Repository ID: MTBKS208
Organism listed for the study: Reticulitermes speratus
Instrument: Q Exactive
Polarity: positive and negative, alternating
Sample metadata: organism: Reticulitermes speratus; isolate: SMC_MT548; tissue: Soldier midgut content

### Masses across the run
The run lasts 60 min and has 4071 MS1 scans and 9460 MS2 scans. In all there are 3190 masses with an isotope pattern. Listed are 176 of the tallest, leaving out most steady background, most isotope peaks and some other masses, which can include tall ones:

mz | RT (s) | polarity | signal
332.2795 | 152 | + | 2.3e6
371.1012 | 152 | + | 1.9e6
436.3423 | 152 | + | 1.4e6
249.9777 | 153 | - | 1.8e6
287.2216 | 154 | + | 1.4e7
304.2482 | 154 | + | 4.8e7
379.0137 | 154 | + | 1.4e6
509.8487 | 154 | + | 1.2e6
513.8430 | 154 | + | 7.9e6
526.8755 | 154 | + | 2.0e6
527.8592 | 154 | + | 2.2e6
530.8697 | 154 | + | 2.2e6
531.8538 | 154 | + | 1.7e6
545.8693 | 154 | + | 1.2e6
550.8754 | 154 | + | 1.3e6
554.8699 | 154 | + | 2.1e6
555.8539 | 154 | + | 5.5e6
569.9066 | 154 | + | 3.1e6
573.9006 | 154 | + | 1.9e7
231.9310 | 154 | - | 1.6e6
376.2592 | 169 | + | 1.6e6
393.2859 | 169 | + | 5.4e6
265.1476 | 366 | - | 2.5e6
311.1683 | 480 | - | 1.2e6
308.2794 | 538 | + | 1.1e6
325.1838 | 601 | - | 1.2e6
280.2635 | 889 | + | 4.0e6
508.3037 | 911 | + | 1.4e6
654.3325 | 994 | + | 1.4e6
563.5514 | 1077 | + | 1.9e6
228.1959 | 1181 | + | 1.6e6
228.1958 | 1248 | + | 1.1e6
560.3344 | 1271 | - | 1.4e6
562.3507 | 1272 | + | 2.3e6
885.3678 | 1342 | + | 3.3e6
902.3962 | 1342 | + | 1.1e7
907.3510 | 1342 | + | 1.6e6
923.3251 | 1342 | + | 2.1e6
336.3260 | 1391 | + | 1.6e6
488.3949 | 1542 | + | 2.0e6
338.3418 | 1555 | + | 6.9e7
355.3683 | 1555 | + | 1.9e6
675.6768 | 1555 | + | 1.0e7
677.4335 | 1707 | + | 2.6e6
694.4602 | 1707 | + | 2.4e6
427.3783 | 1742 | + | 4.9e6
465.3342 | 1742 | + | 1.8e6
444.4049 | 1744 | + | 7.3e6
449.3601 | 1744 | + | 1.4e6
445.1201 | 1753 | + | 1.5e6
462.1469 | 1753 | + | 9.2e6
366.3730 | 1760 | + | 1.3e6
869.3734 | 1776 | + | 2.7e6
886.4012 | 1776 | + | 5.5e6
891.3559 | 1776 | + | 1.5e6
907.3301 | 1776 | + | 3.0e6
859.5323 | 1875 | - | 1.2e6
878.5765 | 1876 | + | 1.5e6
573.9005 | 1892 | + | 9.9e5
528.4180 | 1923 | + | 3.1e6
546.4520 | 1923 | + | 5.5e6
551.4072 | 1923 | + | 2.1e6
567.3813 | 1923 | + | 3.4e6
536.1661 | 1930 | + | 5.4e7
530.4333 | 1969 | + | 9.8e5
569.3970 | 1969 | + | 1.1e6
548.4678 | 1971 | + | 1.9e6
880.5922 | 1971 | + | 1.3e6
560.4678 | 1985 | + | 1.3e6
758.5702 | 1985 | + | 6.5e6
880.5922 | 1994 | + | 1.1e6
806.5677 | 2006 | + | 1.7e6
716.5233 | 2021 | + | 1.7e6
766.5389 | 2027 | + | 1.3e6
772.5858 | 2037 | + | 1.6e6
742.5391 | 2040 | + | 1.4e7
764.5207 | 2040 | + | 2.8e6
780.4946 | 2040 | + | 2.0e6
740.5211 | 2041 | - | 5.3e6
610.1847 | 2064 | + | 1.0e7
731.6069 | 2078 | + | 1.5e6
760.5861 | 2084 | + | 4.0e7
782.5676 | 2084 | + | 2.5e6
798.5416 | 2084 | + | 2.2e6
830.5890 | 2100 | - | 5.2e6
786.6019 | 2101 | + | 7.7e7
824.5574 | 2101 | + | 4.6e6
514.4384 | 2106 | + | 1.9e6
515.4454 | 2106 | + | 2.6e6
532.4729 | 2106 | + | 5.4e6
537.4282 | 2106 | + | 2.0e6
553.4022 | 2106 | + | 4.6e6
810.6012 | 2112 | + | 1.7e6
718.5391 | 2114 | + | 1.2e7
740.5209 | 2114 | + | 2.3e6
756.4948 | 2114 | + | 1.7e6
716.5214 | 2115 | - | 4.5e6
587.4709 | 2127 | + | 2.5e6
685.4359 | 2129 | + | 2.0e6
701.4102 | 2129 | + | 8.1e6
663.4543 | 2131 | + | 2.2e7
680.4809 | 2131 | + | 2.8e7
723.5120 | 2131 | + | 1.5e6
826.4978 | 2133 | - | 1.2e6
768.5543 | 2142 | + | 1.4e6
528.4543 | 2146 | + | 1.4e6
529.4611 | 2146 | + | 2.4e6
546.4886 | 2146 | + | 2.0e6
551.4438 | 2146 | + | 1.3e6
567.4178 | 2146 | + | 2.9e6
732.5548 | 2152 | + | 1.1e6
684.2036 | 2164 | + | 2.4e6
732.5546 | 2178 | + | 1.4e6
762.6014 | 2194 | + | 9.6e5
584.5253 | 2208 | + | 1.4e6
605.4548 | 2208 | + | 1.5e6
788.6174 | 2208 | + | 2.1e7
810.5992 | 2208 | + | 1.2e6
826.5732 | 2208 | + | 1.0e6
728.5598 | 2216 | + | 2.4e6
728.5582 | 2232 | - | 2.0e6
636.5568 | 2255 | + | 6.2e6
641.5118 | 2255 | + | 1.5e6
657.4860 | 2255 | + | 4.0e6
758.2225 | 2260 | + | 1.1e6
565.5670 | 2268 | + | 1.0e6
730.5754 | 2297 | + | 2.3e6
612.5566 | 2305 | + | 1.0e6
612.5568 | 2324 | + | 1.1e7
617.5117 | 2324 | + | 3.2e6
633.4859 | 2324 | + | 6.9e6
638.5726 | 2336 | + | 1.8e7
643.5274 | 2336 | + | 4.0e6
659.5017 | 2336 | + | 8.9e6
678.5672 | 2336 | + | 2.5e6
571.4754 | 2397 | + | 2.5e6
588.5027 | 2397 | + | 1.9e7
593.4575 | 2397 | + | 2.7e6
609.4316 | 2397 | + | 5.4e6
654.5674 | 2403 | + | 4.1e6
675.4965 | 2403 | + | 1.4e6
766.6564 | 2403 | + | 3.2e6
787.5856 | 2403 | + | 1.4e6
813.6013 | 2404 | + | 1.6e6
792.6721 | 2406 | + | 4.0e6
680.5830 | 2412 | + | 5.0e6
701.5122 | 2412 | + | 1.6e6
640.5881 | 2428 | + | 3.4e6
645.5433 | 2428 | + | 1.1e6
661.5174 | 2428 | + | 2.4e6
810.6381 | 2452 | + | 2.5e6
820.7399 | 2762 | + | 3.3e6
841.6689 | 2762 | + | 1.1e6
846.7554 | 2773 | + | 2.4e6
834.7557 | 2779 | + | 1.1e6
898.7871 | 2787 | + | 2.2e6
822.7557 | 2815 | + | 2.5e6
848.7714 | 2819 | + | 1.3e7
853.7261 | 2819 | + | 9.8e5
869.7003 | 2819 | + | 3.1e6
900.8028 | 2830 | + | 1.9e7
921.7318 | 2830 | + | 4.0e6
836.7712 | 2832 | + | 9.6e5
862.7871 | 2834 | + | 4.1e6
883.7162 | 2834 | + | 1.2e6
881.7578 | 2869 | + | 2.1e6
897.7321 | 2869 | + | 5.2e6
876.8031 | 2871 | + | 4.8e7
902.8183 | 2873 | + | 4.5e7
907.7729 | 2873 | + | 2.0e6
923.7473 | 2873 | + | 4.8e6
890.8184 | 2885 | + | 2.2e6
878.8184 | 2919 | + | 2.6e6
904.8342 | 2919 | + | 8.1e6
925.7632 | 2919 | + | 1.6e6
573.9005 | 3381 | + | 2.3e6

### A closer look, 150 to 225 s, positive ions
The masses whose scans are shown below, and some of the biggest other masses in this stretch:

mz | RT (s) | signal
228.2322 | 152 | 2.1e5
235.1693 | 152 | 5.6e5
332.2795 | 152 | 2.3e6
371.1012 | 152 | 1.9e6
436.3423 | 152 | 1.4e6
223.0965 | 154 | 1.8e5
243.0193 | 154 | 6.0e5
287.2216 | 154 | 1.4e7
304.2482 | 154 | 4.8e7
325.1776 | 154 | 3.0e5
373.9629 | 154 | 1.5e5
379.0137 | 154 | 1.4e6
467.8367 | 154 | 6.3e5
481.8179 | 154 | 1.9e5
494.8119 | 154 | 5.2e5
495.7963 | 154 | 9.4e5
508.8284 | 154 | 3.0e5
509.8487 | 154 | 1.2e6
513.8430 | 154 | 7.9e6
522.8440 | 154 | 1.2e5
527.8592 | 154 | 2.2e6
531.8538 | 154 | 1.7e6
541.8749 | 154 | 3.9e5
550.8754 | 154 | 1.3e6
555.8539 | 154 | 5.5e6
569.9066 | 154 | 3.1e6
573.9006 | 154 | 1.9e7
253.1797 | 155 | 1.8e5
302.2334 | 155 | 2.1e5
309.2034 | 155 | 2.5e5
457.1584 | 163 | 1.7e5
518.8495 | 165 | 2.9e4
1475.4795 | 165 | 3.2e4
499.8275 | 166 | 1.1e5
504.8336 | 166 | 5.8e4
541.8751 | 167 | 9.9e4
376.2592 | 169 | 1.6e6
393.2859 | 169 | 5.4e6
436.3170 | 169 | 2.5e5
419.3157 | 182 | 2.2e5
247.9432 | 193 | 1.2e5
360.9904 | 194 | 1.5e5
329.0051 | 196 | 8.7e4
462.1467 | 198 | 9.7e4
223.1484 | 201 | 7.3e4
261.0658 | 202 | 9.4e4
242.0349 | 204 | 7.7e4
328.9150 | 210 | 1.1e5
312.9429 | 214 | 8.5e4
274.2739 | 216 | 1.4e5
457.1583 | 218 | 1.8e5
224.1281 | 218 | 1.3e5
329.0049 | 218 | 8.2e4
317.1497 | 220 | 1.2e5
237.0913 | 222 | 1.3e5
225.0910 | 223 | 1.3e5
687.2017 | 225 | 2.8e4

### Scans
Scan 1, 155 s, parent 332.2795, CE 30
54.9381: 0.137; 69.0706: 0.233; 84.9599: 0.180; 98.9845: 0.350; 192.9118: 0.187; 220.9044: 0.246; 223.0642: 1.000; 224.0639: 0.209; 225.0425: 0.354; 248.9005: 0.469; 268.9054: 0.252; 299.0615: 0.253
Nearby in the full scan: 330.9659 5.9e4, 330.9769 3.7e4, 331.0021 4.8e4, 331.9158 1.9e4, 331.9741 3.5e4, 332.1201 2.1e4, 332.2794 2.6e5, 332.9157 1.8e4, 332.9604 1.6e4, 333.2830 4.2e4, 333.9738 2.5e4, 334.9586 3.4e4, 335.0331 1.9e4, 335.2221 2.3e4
Ion formula probably C18H38NO4+. Some main peaks are unassigned, so the spectrum may be mixed.

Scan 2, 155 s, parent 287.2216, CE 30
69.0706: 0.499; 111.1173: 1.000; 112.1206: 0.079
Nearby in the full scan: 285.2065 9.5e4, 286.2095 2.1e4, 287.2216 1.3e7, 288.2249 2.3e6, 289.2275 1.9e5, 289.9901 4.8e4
Level 2: 2,2,4-Trimethyl-1,3-pentadienol diisobutyrate | C16H30O4 | [M+H]+ | CC(C)C(=O)OCC(C)(C)C(OC(=O)C(C)C)C(C)C. Compound class: Carboxylic acids and derivatives.
Peak assignments: m/z 69.0706 C5H9+; m/z 111.1173 C8H15+

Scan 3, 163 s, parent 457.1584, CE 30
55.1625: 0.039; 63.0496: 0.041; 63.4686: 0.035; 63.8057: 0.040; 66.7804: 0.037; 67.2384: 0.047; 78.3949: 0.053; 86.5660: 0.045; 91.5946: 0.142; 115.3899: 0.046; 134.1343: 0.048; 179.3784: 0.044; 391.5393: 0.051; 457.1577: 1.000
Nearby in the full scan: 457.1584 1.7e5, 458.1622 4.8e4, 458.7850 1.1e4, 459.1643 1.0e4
Ion formula C21H26N2NaO8+; adduct and structure open. This ion alone may not settle the call.

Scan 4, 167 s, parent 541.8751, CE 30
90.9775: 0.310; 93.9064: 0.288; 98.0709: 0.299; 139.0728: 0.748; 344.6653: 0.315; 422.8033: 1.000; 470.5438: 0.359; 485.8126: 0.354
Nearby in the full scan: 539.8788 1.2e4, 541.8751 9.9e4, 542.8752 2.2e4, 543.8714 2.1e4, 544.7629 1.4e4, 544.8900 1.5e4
Likely inorganic or metal-containing ion.

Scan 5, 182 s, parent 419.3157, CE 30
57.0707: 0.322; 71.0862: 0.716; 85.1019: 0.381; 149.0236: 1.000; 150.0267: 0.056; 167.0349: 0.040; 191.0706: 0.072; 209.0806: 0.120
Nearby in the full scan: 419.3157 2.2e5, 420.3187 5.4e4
C26H43O4+; most likely C26H42O4 as [M+H]+. No structure assigned. Class: Benzene and substituted derivatives.
Peak assignments: m/z 57.0707 C4H9+; m/z 71.0862 C5H11+; m/z 85.1019 C6H13+; m/z 149.0236 C8H5O3+; m/z 167.0349 C8H7O4+; m/z 191.0706 C11H11O3+; m/z 209.0806 C11H13O4+

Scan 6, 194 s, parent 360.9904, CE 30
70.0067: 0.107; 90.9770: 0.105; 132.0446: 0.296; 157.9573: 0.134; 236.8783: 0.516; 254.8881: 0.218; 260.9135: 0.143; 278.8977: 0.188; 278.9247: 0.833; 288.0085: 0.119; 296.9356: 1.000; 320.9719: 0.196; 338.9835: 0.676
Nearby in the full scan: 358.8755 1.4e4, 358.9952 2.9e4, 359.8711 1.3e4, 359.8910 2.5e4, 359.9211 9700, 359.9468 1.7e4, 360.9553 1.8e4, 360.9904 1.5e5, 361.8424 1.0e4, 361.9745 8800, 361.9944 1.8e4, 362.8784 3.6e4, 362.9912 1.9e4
Likely inorganic or metal-containing ion.

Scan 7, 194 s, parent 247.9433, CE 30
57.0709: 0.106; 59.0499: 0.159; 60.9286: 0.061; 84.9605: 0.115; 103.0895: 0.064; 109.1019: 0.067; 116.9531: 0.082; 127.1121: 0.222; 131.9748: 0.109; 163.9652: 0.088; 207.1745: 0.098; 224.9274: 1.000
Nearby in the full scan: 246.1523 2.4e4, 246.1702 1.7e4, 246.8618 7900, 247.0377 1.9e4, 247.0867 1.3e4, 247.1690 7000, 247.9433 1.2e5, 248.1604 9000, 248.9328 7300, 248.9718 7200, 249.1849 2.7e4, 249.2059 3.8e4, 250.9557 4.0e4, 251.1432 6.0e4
Formula: undetermined. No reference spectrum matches.

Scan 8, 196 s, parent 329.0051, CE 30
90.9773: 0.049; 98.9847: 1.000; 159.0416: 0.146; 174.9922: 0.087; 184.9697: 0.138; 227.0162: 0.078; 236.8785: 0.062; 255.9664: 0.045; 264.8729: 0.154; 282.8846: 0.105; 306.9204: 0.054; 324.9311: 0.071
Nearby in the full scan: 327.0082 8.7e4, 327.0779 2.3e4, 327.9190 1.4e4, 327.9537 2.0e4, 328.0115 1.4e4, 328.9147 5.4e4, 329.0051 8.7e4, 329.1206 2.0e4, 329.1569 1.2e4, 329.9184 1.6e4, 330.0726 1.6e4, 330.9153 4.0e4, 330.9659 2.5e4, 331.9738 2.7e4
Likely inorganic or metal-containing ion. This scan alone may not settle the call.

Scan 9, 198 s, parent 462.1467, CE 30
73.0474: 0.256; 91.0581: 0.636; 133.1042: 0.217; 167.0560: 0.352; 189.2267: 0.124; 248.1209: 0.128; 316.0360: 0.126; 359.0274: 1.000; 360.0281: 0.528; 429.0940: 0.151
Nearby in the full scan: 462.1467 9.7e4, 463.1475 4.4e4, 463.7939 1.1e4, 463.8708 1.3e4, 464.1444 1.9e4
Likely siloxane background ion.

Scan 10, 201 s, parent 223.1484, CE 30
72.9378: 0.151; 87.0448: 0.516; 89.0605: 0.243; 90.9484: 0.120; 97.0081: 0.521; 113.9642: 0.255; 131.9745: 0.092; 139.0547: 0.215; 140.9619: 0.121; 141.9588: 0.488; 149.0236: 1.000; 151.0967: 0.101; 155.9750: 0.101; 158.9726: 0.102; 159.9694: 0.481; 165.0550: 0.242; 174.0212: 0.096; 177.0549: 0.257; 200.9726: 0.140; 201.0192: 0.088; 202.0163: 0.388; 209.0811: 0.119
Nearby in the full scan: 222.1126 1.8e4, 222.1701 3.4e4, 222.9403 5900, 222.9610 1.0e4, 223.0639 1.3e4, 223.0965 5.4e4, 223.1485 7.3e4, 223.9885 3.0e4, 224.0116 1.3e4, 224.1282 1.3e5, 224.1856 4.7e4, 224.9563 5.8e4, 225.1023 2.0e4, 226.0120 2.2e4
Formula: undetermined. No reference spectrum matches. The spectrum may be mixed.

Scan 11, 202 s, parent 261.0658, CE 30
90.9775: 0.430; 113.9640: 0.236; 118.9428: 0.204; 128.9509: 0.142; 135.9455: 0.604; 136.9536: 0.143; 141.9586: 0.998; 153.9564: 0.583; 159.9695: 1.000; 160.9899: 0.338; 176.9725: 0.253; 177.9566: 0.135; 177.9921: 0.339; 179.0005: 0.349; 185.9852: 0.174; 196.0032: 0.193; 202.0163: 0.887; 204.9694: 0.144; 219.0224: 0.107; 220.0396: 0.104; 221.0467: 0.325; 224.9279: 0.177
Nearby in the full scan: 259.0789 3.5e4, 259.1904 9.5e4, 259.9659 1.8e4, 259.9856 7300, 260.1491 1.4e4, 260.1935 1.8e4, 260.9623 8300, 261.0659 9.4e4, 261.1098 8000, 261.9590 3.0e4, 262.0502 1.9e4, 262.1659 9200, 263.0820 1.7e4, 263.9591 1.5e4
Probably not a sample metabolite as such: iron adduct ion, FeC9H19NO4+.

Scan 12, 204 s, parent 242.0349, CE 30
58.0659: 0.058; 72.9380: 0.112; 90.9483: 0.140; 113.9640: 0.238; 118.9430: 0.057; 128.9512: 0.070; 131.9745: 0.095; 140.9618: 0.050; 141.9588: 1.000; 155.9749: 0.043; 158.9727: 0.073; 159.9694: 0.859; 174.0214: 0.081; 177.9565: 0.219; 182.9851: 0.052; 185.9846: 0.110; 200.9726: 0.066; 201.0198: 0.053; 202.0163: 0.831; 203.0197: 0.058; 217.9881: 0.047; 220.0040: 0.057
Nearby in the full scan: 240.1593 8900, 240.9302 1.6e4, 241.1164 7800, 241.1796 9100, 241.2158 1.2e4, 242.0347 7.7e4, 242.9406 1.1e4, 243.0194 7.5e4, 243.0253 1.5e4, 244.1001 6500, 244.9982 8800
Likely inorganic or metal-containing ion.

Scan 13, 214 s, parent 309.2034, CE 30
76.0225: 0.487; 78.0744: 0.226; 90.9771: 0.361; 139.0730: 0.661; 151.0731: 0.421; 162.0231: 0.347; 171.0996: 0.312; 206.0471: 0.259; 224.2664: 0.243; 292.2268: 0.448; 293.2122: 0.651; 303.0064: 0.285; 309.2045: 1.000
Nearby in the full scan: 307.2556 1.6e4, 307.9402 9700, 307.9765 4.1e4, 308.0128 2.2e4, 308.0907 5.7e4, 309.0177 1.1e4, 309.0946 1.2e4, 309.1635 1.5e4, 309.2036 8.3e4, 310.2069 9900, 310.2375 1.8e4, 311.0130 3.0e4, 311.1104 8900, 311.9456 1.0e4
This mass peaks at the same time as that of scan 2, and the two masses fit one molecule, C16H30O4, as [M+H]+ there and [M+Na]+ here. The ion is then C16H30NaO4+.

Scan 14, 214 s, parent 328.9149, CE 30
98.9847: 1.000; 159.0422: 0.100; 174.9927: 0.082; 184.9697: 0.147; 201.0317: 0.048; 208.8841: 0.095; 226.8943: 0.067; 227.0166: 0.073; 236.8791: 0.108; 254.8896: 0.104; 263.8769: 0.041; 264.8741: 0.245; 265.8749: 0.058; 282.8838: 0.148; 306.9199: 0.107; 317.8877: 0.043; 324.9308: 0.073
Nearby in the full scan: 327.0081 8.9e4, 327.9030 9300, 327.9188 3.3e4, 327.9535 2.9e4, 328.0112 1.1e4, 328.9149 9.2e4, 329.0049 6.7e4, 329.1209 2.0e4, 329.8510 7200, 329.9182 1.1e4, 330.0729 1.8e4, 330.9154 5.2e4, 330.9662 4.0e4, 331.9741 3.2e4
Likely inorganic or metal-containing ion.

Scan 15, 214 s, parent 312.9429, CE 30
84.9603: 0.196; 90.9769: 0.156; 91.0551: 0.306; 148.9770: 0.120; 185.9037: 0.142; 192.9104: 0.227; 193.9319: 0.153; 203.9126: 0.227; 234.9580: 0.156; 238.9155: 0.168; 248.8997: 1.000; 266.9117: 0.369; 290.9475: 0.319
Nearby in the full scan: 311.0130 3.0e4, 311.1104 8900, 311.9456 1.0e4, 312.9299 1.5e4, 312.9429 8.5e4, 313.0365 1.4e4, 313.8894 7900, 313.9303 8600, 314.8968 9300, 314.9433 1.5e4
Likely inorganic or metal-containing ion.

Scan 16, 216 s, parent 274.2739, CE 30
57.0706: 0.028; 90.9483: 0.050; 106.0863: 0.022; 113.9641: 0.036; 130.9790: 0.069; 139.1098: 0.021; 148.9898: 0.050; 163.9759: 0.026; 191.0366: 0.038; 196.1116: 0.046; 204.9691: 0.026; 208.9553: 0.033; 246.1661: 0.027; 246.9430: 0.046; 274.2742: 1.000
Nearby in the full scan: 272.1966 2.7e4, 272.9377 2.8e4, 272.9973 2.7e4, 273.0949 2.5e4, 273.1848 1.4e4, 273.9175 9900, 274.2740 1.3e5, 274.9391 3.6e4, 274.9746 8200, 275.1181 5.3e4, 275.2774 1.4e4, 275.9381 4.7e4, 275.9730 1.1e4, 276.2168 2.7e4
Ion formula probably C16H36NO2+.

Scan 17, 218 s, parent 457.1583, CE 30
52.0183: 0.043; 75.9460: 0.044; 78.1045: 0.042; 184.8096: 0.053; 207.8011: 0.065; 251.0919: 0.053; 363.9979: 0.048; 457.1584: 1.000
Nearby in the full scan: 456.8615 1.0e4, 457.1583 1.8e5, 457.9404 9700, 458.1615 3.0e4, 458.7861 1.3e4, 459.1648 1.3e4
Ion formula C21H26N2NaO8+; adduct and structure open. This ion alone may not settle the call.

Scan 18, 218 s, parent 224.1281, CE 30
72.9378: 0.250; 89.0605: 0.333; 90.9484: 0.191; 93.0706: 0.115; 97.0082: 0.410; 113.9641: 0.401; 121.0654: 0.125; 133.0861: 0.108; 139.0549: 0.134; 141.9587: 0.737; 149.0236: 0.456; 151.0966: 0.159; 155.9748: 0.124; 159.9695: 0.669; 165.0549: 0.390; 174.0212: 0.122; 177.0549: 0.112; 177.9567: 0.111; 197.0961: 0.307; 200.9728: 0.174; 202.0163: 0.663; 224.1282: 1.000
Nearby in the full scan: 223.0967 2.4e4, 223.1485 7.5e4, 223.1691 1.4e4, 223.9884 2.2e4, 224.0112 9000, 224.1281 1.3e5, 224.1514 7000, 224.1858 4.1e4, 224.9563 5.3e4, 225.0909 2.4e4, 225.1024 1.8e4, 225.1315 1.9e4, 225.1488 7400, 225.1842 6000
Ion formula probably C12H18NO3+. The call may need more than this one scan. Some main peaks are unassigned, so the spectrum may be mixed.

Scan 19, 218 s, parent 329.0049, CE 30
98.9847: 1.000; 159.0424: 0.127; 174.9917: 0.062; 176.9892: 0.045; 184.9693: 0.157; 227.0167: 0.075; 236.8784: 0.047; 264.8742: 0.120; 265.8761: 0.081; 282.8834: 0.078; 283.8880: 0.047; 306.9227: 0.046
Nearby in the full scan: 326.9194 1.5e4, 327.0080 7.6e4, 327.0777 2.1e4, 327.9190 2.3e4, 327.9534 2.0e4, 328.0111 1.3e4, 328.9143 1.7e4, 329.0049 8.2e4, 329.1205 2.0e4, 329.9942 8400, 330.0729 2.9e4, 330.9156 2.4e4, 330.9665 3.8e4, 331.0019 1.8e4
Likely inorganic or metal-containing ion. This scan alone may not settle the call.

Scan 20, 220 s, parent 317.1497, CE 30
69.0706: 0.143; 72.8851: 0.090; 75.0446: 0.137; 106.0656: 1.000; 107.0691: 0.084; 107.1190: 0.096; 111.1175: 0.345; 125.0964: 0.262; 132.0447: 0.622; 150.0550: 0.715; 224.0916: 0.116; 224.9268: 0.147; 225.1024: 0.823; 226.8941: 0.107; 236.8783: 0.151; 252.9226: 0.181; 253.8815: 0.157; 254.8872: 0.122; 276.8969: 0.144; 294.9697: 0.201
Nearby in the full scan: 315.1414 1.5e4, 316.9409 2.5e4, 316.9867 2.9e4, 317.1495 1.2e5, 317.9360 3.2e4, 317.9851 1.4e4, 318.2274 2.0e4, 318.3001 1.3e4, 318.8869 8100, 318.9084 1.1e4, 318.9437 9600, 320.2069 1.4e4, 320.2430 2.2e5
Candidate ion formulas, none certain: C17H21N2O4+ 0.75. If right, neutral C17H20N2O4, [M+H]+. Assuming C17H21N2O4+: fragments: 225.1024 C14H13N2O+, 224.0916 C11H14NO4+, 150.0550 C8H8NO2+, 132.0447 C8H6NO+, 125.0964 C8H13O+, 111.1175 C8H15+, 106.0656 C7H8N+, 75.0446 C3H7O2+, 69.0706 C5H9+. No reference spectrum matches.

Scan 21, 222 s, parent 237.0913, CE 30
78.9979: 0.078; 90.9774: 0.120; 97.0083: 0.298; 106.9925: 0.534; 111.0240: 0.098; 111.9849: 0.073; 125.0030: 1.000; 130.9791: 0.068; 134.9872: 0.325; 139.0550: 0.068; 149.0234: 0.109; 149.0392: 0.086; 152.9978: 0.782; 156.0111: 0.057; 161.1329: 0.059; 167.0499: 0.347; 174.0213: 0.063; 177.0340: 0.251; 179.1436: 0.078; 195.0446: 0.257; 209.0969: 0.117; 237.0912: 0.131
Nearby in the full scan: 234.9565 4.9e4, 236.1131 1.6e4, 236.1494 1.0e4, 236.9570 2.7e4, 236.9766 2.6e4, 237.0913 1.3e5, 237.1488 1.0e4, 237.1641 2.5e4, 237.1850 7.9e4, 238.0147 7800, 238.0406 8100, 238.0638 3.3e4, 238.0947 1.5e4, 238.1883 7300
Formula: undetermined. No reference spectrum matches. The spectrum may be mixed.

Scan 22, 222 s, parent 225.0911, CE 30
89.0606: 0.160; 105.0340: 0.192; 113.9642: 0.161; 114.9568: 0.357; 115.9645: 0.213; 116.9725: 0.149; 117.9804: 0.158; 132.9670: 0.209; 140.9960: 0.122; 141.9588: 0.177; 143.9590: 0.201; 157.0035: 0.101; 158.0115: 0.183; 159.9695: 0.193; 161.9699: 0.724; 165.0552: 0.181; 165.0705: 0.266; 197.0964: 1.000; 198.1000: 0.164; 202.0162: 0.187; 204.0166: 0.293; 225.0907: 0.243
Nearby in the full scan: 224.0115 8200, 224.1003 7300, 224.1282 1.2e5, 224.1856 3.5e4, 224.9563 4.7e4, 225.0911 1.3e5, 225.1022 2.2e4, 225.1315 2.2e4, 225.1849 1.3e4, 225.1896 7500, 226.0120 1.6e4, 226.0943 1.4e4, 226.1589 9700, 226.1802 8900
Ion formula probably C15H13O2+. The call may need more than this one scan. Some main peaks are unassigned, so the spectrum may be mixed.

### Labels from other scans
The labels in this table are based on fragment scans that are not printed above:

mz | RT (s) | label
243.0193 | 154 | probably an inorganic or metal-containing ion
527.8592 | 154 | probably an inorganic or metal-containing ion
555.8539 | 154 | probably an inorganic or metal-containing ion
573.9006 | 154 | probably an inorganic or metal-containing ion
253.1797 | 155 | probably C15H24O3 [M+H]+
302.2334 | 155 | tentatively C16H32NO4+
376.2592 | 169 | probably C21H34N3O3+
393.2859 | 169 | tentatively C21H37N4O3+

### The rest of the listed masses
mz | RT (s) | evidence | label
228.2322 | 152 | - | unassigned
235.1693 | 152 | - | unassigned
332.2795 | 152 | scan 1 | tentatively C18H38NO4+ (the spectrum may be mixed)
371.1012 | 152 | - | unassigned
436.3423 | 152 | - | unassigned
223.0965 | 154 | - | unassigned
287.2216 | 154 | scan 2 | putatively 2,2,4-Trimethyl-1,3-pentadienol diisobutyrate, C16H30O4 [M+H]+, usually a lab contaminant
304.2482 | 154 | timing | probably [M+NH4]+ of the molecule that gives 287.2216 (C16H30O4), usually a lab contaminant
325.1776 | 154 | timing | probably [M+K]+ of the molecule that gives 287.2216 (C16H30O4), usually a lab contaminant
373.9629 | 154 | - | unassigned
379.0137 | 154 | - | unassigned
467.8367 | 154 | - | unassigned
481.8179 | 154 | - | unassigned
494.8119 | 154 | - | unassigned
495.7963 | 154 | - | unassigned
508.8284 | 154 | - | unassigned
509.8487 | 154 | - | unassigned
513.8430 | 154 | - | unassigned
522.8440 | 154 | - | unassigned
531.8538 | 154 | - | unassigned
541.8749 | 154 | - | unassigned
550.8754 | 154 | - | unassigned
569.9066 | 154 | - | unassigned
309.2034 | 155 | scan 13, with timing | probably [M+Na]+ of the molecule that gives 287.2216 (C16H30O4), usually a lab contaminant
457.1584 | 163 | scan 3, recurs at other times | probably C21H26N2NaO8+ (perhaps background, or a peak's tail)
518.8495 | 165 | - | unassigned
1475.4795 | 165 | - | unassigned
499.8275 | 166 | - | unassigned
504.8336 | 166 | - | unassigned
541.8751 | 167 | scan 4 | probably an inorganic or metal-containing ion
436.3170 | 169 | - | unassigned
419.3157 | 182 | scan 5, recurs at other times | probably C26H42O4 [M+H]+ (perhaps background, or a peak's tail)
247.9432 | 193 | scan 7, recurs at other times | unassigned (perhaps background, or a peak's tail)
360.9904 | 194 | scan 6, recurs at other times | probably an inorganic or metal-containing ion (perhaps background, or a peak's tail)
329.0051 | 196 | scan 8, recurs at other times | probably an inorganic or metal-containing ion (perhaps background, or a peak's tail)
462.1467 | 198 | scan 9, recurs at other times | probably a siloxane background ion (perhaps background, or a peak's tail)
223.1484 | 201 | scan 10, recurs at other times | unassigned (perhaps background, or a peak's tail)
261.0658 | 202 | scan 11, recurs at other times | probably an iron adduct ion (perhaps background, or a peak's tail)
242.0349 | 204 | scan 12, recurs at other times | probably an inorganic or metal-containing ion (perhaps background, or a peak's tail)
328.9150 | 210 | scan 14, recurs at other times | probably an inorganic or metal-containing ion (perhaps background, or a peak's tail)
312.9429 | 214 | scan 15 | probably an inorganic or metal-containing ion
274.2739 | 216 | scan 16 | tentatively C16H36NO2+
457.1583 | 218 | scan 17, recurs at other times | probably C21H26N2NaO8+ (perhaps background, or a peak's tail)
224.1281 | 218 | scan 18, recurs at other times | tentatively C12H18NO3+ (the spectrum may be mixed) (perhaps background, or a peak's tail)
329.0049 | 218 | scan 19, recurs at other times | probably an inorganic or metal-containing ion (perhaps background, or a peak's tail)
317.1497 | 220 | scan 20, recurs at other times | unassigned (perhaps background, or a peak's tail)
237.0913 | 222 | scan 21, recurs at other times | unassigned (perhaps background, or a peak's tail)
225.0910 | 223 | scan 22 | tentatively C15H13O2+ (the spectrum may be mixed)
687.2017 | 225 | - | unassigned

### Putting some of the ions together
- At 154 s, 4 masses probably come from one molecule, putatively 2,2,4-Trimethyl-1,3-pentadienol diisobutyrate (C16H30O4), usually a lab contaminant: 287.2216 [M+H]+, 309.2034 [M+Na]+, 304.2482 [M+NH4]+ and 325.1776 [M+K]+.